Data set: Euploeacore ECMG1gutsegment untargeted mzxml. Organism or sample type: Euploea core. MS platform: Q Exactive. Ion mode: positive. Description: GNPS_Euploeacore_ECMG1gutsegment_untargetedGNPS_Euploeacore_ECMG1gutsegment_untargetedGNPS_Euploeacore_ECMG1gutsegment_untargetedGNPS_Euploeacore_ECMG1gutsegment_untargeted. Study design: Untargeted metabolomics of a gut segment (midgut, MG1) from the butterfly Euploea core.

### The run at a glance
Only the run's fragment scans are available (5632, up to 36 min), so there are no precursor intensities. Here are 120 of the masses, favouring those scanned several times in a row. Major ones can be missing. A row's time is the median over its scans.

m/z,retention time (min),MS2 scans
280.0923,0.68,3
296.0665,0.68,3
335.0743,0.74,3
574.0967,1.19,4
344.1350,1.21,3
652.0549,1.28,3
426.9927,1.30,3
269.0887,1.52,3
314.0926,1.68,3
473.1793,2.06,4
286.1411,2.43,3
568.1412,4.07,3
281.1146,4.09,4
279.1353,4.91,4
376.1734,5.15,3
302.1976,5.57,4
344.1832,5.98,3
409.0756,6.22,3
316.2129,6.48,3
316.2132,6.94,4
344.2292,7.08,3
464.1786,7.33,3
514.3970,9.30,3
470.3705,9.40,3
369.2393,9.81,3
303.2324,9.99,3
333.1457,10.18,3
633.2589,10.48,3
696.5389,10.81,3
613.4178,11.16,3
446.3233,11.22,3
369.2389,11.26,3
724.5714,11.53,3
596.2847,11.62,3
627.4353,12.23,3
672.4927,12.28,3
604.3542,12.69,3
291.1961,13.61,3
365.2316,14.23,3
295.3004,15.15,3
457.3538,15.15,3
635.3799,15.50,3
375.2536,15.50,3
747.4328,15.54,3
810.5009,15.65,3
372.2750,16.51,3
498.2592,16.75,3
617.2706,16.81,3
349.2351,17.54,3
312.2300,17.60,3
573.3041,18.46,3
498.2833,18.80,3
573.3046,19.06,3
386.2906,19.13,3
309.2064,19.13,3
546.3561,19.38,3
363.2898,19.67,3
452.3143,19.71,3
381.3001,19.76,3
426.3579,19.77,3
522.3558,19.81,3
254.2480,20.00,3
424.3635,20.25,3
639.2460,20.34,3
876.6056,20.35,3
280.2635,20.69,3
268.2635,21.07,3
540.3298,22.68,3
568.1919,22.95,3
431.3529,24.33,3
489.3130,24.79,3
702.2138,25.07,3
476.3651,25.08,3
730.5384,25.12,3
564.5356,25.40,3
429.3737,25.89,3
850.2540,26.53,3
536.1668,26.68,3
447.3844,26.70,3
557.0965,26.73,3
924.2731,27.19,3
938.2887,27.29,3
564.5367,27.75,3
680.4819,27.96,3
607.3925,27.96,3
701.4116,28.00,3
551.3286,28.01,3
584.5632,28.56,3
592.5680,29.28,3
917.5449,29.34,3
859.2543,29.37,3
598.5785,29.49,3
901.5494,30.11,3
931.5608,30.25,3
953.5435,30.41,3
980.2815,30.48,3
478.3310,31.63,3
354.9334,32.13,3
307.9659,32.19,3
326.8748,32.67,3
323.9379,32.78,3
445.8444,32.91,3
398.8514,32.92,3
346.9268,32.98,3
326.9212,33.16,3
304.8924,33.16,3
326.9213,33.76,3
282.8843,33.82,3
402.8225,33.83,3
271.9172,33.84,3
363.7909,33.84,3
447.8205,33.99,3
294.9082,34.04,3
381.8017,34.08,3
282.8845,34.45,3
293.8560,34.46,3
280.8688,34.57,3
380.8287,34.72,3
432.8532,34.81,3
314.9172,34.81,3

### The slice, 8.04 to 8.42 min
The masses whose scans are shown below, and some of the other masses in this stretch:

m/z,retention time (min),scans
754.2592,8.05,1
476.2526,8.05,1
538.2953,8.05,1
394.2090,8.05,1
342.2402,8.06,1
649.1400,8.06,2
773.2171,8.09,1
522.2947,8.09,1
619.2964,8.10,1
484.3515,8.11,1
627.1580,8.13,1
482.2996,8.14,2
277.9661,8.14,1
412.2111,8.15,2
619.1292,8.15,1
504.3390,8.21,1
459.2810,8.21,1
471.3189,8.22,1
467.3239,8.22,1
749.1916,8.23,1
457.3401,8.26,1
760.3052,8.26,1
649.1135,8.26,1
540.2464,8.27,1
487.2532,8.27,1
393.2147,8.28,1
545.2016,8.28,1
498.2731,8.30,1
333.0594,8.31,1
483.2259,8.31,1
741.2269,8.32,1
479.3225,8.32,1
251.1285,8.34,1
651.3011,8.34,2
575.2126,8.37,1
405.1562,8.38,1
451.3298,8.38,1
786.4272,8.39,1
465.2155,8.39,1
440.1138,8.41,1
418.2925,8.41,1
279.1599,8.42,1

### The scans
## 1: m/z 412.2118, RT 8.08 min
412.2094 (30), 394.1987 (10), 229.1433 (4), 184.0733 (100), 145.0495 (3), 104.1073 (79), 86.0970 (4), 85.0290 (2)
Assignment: Tentatively the lipid LPC 9:1;O (C17H34NO8P, [M+H]+). Confidence 0.73.
Peak formulas, by exact mass: 104.1073 C5H14NO+; 184.0733 C5H15NO4P+; 394.1987 C17H33NO7P+ (loss of H2O); 412.2094 C17H35NO8P+ precursor

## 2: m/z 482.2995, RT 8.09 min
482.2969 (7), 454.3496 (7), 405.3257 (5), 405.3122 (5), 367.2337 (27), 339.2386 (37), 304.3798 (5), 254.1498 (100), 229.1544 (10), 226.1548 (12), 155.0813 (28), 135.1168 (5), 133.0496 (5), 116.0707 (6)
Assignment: C23H40N5O6+; most likely C23H39N5O6 as [M+H]+. No structure assigned. Confidence 0.93. Class: Polypeptides.
Peak formulas, by exact mass: 116.0707 C5H10NO2+; 133.0496 C5H9O4+; 135.1168 C10H15+; 155.0813 C7H11N2O2+; 226.1548 C11H20N3O2+; 229.1544 C11H21N2O3+; 254.1498 C12H20N3O3+; 339.2386 C17H31N4O3+ (loss of C6H9NO3); 367.2337 C18H31N4O4+ (loss of C5H9NO2); 482.2969 C23H40N5O6+ precursor

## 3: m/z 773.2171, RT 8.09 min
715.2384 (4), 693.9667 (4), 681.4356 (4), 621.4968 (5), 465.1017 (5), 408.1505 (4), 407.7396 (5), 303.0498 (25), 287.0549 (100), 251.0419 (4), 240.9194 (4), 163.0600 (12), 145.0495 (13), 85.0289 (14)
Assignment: Composition C33H41O21+; not identified further. Confidence 0.98. Class: Flavonoids.
Peak formulas, by exact mass: 85.0289 C4H5O2+; 145.0495 C6H9O4+; 163.0600 C6H11O5+; 287.0549 C15H11O6+; 303.0498 C15H11O7+; 465.1017 C21H21O12+

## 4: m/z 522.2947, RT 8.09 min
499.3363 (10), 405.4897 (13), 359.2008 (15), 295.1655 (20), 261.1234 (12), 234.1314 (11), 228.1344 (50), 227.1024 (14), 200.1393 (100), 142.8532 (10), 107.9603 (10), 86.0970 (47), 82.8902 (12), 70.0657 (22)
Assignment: Candidate ion formulas, none certain: C23H45N3O8P+, score 0.08. Low-mass fragments fit 86.0970 C5H12N+, 70.0657 C4H8N+. Commonly read as 86.0970 (leucine or isoleucine immonium), 70.0657 (proline immonium), though other structures fit.

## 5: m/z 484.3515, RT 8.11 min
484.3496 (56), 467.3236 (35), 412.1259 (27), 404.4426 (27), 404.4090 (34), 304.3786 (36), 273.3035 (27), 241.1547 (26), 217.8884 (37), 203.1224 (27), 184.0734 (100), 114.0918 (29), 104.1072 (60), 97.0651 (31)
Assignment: Precursor loses NH3 to 467.3236. Low-mass fragments fit 114.0918 C6H12NO+, 104.1072 C5H14NO+, 97.0651 C6H9O+. Commonly read as 104.1072 (choline), though other structures fit.

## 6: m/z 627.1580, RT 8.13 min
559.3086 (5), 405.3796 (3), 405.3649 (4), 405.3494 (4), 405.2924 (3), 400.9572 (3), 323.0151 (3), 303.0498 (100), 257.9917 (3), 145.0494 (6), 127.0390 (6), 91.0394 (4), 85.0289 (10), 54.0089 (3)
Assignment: C27H31O17+; most likely C27H30O17 as [M+H]+. No structure assigned. Confidence 0.74.
Peak formulas, by exact mass: 85.0289 C4H5O2+; 127.0390 C6H7O3+; 145.0494 C6H9O4+; 303.0498 C15H11O7+

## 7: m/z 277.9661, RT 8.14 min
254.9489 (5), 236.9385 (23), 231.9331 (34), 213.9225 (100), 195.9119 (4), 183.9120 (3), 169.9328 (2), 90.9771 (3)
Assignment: Reads as inorganic or metal-containing ion. Confidence 0.80.

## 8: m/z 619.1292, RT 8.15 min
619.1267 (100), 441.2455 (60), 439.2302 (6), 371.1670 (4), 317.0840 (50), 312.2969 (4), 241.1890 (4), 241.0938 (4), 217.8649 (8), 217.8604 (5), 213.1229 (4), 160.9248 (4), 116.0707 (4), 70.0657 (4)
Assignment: Low-mass fragments fit 116.0707 C5H10NO2+, 70.0657 C4H8N+.

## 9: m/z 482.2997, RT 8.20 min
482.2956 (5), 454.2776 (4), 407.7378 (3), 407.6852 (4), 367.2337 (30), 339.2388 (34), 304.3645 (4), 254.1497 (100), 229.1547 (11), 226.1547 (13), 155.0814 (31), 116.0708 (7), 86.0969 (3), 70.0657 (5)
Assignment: C23H40N5O6+; most likely C23H39N5O6 as [M+H]+. No structure assigned. Confidence 0.96. Class: Polypeptides.
Peak formulas, by exact mass: 70.0657 C4H8N+; 116.0708 C5H10NO2+; 155.0814 C7H11N2O2+; 226.1547 C11H20N3O2+; 229.1547 C11H21N2O3+; 254.1497 C12H20N3O3+; 339.2388 C17H31N4O3+ (loss of C6H9NO3); 367.2337 C18H31N4O4+ (loss of C5H9NO2); 482.2956 C23H40N5O6+ precursor

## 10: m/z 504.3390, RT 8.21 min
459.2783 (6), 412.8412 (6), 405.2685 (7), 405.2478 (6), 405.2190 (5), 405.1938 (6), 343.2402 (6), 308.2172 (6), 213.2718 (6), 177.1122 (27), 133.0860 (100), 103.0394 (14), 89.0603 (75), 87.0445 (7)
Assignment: Tentatively CCOCCOCCOCCOCCOCCOCCOCCOCCOCCOCCO (C22H46O11, [M+NH4]+). Confidence 0.60. Class: Organooxygen compounds.
Candidates for C22H46O11 [M+NH4]+, with the chance of each: CCOCCOCCOCCOCCOCCOCCOCCOCCOCCOCCO: 60%; OCCOCCOCCOCCOCCCCOCCOCCOCCOCCOCCO: 3%; something else: 37%
Peak formulas, by exact mass: 87.0445 C4H7O2+; 89.0603 C4H9O2+; 103.0394 C4H7O3+; 133.0860 C6H13O3+; 177.1122 C8H17O4+; 405.2478 C20H37O8+

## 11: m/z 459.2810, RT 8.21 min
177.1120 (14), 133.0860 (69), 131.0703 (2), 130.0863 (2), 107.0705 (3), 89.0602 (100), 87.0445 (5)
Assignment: Best structure, with high confidence: decaethylene glycol, OCCOCCOCCOCCOCCOCCOCCOCCOCCOCCO (C20H42O11, [M+H]+). Confidence 0.91. Class: Organooxygen compounds.
Candidates for C20H42O11 [M+H]+, with the chance of each: decaethylene glycol, OCCOCCOCCOCCOCCOCCOCCOCCOCCOCCO: 91%; something else: 9%
Peak formulas, by exact mass: 87.0445 C4H7O2+; 89.0602 C4H9O2+ (*CCOCCO); 133.0860 C6H13O3+ (*CCOCCOCCO); 177.1120 C8H17O4+ (*CCOCCOCCOCCO)

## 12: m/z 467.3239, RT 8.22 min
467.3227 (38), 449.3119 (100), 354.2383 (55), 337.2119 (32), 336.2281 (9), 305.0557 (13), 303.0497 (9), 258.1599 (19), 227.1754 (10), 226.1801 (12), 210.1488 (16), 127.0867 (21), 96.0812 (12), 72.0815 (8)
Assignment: Best ion formula, uncertain: C24H43N4O5+. The call may need more than this one scan. Confidence 0.60.
Peak formulas, by exact mass: 72.0815 C4H10N+; 96.0812 C6H10N+; 127.0867 C6H11N2O+; 210.1488 C12H20NO2+; 226.1801 C13H24NO2+; 227.1754 C12H23N2O2+; 336.2281 C18H30N3O3+ (loss of C6H13NO2); 337.2119 C18H29N2O4+ (loss of C6H14N2O); 354.2383 C18H32N3O4+ (loss of C6H11NO); 449.3119 C24H41N4O4+ (loss of H2O); 467.3227 C24H43N4O5+ precursor

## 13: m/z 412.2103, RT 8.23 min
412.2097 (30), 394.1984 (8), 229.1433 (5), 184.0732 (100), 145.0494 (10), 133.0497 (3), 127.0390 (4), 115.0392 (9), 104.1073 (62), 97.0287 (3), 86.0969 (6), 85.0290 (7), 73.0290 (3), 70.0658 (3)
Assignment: C17H35NO8P+; most likely C17H34NO8P as [M+H]+. No structure assigned. Confidence 0.83. Class: Glycerophospholipids.
Candidates for C17H34NO8P [M+H]+, with the chance of each: CCCCCC(=O)OCC(COP(=O)([O-])OCC[N+](C)(C)C)OC(=O)CC: 6%; CCCCCC(=O)OC(COC(=O)CC)COP(=O)([O-])OCC[N+](C)(C)C: 5%; CCCCCCC(=O)OCC(COP(=O)([O-])OCC[N+](C)(C)C)OC(C)=O (in silico): 4%; something else: 85%
Peak formulas, by exact mass: 85.0290 C4H5O2+; 86.0969 C5H12N+; 104.1073 C5H14NO+; 115.0392 C5H7O3+; 145.0494 C6H9O4+; 184.0732 C5H15NO4P+; 229.1433 C12H21O4+ (loss of C5H14NO4P); 394.1984 C17H33NO7P+ (loss of H2O); 412.2097 C17H35NO8P+ precursor

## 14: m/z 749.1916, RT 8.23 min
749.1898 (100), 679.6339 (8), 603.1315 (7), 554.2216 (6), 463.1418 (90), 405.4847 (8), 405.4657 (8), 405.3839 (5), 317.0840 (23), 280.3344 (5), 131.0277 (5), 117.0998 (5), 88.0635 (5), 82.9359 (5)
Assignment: Likely Camelliaside B, CC1OC(OCC2OC(Oc3c(-c4ccc(O)cc4)oc4cc(O)cc(O)c4c3=O)C(OC3OCC(O)C(O)C3O)C(O)C2O)C(O)C(O)C1O or a close isomer (C32H38O19, [M+Na]+). Confidence 0.75. Class: Flavonoids.
Peak formulas, by exact mass: 317.0840 C11H18NaO9+; 603.1315 C26H28NaO15+ (loss of C6H10O4); 749.1898 C32H38NaO19+ precursor

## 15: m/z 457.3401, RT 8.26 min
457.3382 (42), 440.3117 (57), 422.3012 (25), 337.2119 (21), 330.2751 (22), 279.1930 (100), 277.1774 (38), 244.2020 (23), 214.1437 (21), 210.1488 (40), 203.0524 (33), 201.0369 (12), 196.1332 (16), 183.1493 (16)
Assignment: Candidate ion formulas, none certain: C23H45N4O5+, score 0.77. Top candidate: [M+H]+ of C23H44N4O5. Assuming C23H45N4O5+: assigned ions: 440.3117 C23H42N3O5+, 422.3012 C23H40N3O4+, 330.2751 C17H36N3O3+, 279.1930 C12H27N2O5+, 277.1774 C12H25N2O5+, 244.2020 C12H26N3O2+, 214.1437 C11H20NO3+, 210.1488 C12H20NO2+, 196.1332 C11H18NO2+, 183.1493 C10H19N2O+.

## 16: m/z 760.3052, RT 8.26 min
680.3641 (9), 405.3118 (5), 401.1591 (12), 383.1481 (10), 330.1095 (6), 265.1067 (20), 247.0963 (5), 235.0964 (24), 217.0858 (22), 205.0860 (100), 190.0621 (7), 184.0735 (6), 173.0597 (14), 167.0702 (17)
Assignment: Level 3: C34H46O18 | [M+NH4]+ | Eleutheroside E or isomer | c1c(C2OCC3C(c4cc(OC)c(OC5OC(CO)C(O)C(O)C5O)c(OC)c4)OCC23)cc(OC)c(OC2OC(CO)C(O)C(O)C2O)c1OC.
Peak formulas, by exact mass: 167.0702 C9H11O3+; 173.0597 C11H9O2+; 205.0860 C12H13O3+; 217.0858 C13H13O3+; 235.0964 C13H15O4+; 247.0963 C14H15O4+; 265.1067 C14H17O5+; 383.1481 C22H23O6+; 401.1591 C22H25O7+

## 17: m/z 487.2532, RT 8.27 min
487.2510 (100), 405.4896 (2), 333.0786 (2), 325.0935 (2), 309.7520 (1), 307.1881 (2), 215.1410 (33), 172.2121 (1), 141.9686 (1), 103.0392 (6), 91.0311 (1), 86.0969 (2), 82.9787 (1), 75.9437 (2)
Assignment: Composition C23H36N4NaO6+; not identified further. This ion alone may not settle the call. Confidence 0.98.
Peak formulas, by exact mass: 86.0969 C5H12N+; 103.0392 C4H7O3+; 215.1410 C13H20NaO+; 487.2510 C23H36N4NaO6+ precursor

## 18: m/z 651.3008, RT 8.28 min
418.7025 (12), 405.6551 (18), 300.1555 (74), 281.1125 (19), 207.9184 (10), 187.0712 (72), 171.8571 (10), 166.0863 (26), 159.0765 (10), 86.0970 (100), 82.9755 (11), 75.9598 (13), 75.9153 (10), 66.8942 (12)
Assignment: Low-mass fragments fit 159.0765 C6H11N2O3+, 86.0970 C5H12N+. Commonly read as 86.0970 (leucine or isoleucine immonium), though other structures fit.

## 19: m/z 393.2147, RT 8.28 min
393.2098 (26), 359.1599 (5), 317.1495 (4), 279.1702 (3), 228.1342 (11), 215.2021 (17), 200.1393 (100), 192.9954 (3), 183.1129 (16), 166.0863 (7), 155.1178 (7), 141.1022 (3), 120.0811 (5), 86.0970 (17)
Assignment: C19H29N4O5+; most likely C19H28N4O5 as [M+H]+. No structure assigned. Confidence 0.97. Class: Polypeptides.
Candidates for C19H28N4O5 [M+H]+, with the chance of each: Asn-Ile-Phe, CCC(C)C(NC(=O)C(N)CC(N)=O)C(=O)NC(Cc1ccccc1)C(=O)O: 6%; Asn-Leu-Phe, CC(C)CC(NC(=O)C(N)CC(N)=O)C(=O)NC(Cc1ccccc1)C(=O)O: 5%; something else: 89%
Peak formulas, by exact mass: 86.0970 C5H12N+; 120.0811 C8H10N+; 155.1178 C8H15N2O+; 166.0863 C9H12NO2+; 183.1129 C9H15N2O2+; 200.1393 C9H18N3O2+ (loss of C10H11NO3); 228.1342 C10H18N3O3+ (loss of C9H11NO2); 393.2098 C19H29N4O5+ precursor

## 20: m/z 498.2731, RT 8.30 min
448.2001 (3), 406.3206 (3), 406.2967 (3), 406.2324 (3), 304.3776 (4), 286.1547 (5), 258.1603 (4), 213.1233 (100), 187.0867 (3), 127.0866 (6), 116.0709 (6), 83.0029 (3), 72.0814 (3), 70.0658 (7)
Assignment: C26H36N5O5+; most likely C26H35N5O5 as [M+H]+. No structure assigned. Confidence 0.93. Class: Polypeptides.
Candidates for C26H35N5O5 [M+H]+, with the chance of each: CC(C)C(N)C(=O)NC(Cc1c[nH]c2ccccc12)C(=O)N1CCCC1C(=O)N1CCCC1C(=O)O (in silico): 22%; something else: 78%
Peak formulas, by exact mass: 70.0658 C4H8N+; 116.0709 C5H10NO2+; 127.0866 C6H11N2O+; 213.1233 C10H17N2O3+; 286.1547 C16H20N3O2+

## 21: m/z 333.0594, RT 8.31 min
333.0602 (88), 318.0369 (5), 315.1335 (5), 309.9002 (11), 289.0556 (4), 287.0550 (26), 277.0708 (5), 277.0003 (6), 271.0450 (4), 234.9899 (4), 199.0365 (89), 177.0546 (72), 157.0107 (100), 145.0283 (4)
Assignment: Likely feruloyl malate, COc1cc(C=CC(=O)OC(CC(=O)O)C(=O)O)ccc1O (C14H14O8, [M+Na]+). Confidence 0.78. Class: Cinnamic acids and derivatives.
Candidates for C14H14O8 [M+Na]+, with the chance of each: feruloyl malate, COc1cc(C=CC(=O)OC(CC(=O)O)C(=O)O)ccc1O: 78%; something else: 22%
Peak formulas, by exact mass: 157.0107 C4H6NaO5+ (loss of C10H8O3); 177.0546 C10H9O3+ feruloyl acylium; 199.0365 C10H8NaO3+ (loss of C4H6O5); 333.0602 C14H14NaO8+ precursor

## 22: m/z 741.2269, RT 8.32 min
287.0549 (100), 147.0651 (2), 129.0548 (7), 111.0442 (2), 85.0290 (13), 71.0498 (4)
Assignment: C33H41O19+; most likely C33H40O19 as [M+H]+. No structure assigned. Confidence 0.97. Class: Flavonoids.
Candidates for C33H40O19 [M+H]+, with the chance of each: Kaempferol-3-Glucoside-2''-Rhamnoside-7-Rhamnoside, CC1OC(Oc2cc(O)c3c(=O)c(OC4OC(CO)C(O)C(O)C4OC4OC(C)C(O)C(O)C4O)c(-c4ccc(O)cc4)oc3c2)C(O)C(O)C1O: 16%; CC1OC(Oc2cc(O)c3c(=O)c(OC4OC(C)C(O)C(O)C4OC4OC(CO)C(O)C(O)C4O)c(-c4ccc(O)cc4)oc3c2)C(O)C(O)C1O: 10%; CC1OC(Oc2c(-c3ccc(O)cc3)oc3cc(OC4OC(CO)C(O)C(O)C4OC4OC(C)C(O)C(O)C4O)cc(O)c3c2=O)C(O)C(O)C1O: 9%; CC1OC(Oc2cc(O)c3c(=O)c(OC4OC(C)C(OC5OC(CO)C(O)C(O)C5O)C(O)C4O)c(-c4ccc(O)cc4)oc3c2)C(O)C(O)C1O: 8%; something else: 57%
Peak formulas, by exact mass: 71.0498 C4H7O+; 85.0290 C4H5O2+; 129.0548 C6H9O3+; 287.0549 C15H11O6+

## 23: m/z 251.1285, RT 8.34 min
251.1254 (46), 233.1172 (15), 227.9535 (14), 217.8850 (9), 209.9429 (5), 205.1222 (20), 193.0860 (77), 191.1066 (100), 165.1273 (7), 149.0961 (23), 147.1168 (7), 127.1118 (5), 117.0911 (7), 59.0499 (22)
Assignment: C14H19O4+; most likely C14H18O4 as [M+H]+. No structure assigned. Confidence 0.90.
Peak formulas, by exact mass: 59.0499 C3H7O+ (loss of C11H12O3); 117.0911 C6H13O2+ (loss of C8H6O2); 127.1118 C8H15O+ (loss of C6H4O3); 147.1168 C11H15+ (loss of C3H4O4); 149.0961 C10H13O+ (loss of C4H6O3); 165.1273 C11H17O+ (loss of C3H2O3); 191.1066 C12H15O2+ (loss of C2H4O2); 193.0860 C11H13O3+ (loss of C3H6O); 205.1222 C13H17O2+ (loss of CH2O2); 233.1172 C14H17O3+ (loss of H2O); 251.1254 C14H19O4+ precursor

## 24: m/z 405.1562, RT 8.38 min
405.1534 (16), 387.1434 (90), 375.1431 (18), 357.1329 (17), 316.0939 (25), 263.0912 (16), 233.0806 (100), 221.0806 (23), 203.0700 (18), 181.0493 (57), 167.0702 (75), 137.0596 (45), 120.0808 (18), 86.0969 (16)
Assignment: Low-mass fragments fit 120.0808 C8H10N+, 86.0969 C5H12N+. Commonly read as 120.0808 (phenylalanine immonium), 86.0969 (leucine or isoleucine immonium), though other structures fit.

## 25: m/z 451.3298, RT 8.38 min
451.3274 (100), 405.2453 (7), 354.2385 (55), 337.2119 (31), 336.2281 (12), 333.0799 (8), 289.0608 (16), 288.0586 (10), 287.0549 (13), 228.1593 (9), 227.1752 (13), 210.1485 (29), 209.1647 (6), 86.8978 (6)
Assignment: Candidate ion formulas, none certain: C24H43N4O4+, score 0.25.

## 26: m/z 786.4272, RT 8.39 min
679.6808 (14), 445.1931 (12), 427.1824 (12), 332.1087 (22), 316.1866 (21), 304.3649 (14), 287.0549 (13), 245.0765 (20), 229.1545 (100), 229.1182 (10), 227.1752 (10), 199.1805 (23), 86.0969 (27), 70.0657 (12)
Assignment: Low-mass fragments fit 86.0969 C5H12N+, 70.0657 C4H8N+. Commonly read as 86.0969 (leucine or isoleucine immonium), though other structures fit.

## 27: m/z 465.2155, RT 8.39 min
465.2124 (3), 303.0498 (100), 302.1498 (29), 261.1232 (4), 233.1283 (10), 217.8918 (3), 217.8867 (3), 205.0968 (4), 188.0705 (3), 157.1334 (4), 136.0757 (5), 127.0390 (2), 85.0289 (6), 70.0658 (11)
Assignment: Low-mass fragments fit 85.0289 C4H5O2+, 70.0658 C4H8N+.

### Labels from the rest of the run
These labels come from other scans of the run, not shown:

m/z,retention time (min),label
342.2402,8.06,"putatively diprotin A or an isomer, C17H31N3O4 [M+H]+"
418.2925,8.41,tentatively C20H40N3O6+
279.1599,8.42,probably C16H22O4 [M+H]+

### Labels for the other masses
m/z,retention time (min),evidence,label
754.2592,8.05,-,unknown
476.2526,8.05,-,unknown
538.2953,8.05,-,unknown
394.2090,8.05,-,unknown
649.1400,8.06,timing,probably [M+Na]+ of the molecule that gives 627.1580 (C27H30O17)
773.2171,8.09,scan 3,C33H41O21+
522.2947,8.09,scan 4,unknown
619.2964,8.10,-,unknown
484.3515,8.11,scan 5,unknown
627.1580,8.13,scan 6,probably C27H30O17 [M+H]+
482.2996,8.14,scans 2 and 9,probably C23H39N5O6 [M+H]+
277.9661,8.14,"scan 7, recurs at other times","probably an inorganic or metal-containing ion (perhaps background, or a peak's tail)"
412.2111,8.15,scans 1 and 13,"tentatively LPC 9:1;O, C17H34NO8P [M+H]+"
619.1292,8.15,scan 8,unknown
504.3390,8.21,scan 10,"tentatively CCOCCOCCOCCOCCOCCOCCOCCOCCOCCOCCO, C22H46O11 [M+NH4]+, usually a lab contaminant"
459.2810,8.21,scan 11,"decaethylene glycol, C20H42O11 [M+H]+, usually a lab contaminant"
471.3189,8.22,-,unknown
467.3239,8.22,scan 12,tentatively C24H43N4O5+
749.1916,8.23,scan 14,"likely Camelliaside B or an isomer, C32H38O19 [M+Na]+"
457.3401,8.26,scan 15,unknown
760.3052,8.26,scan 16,"tentatively Eleutheroside E or an isomer, C34H46O18 [M+NH4]+"
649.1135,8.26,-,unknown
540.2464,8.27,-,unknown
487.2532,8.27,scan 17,probably C23H36N4NaO6+
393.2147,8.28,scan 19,probably C19H28N4O5 [M+H]+
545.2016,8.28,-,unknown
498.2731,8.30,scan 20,probably C26H35N5O5 [M+H]+
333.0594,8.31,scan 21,"likely feruloyl malate, C14H14O8 [M+Na]+"
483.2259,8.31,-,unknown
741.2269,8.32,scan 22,probably C33H40O19 [M+H]+
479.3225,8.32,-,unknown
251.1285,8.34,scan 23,probably C14H18O4 [M+H]+
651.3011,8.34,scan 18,unknown
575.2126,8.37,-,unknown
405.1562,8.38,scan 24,unknown
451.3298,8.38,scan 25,unknown
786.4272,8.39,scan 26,unknown
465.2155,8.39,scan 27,unknown
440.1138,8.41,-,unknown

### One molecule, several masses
- At 8.13 min, 2 masses probably come from one molecule, C27H30O17: 627.1580 [M+H]+ and 649.1400 [M+Na]+.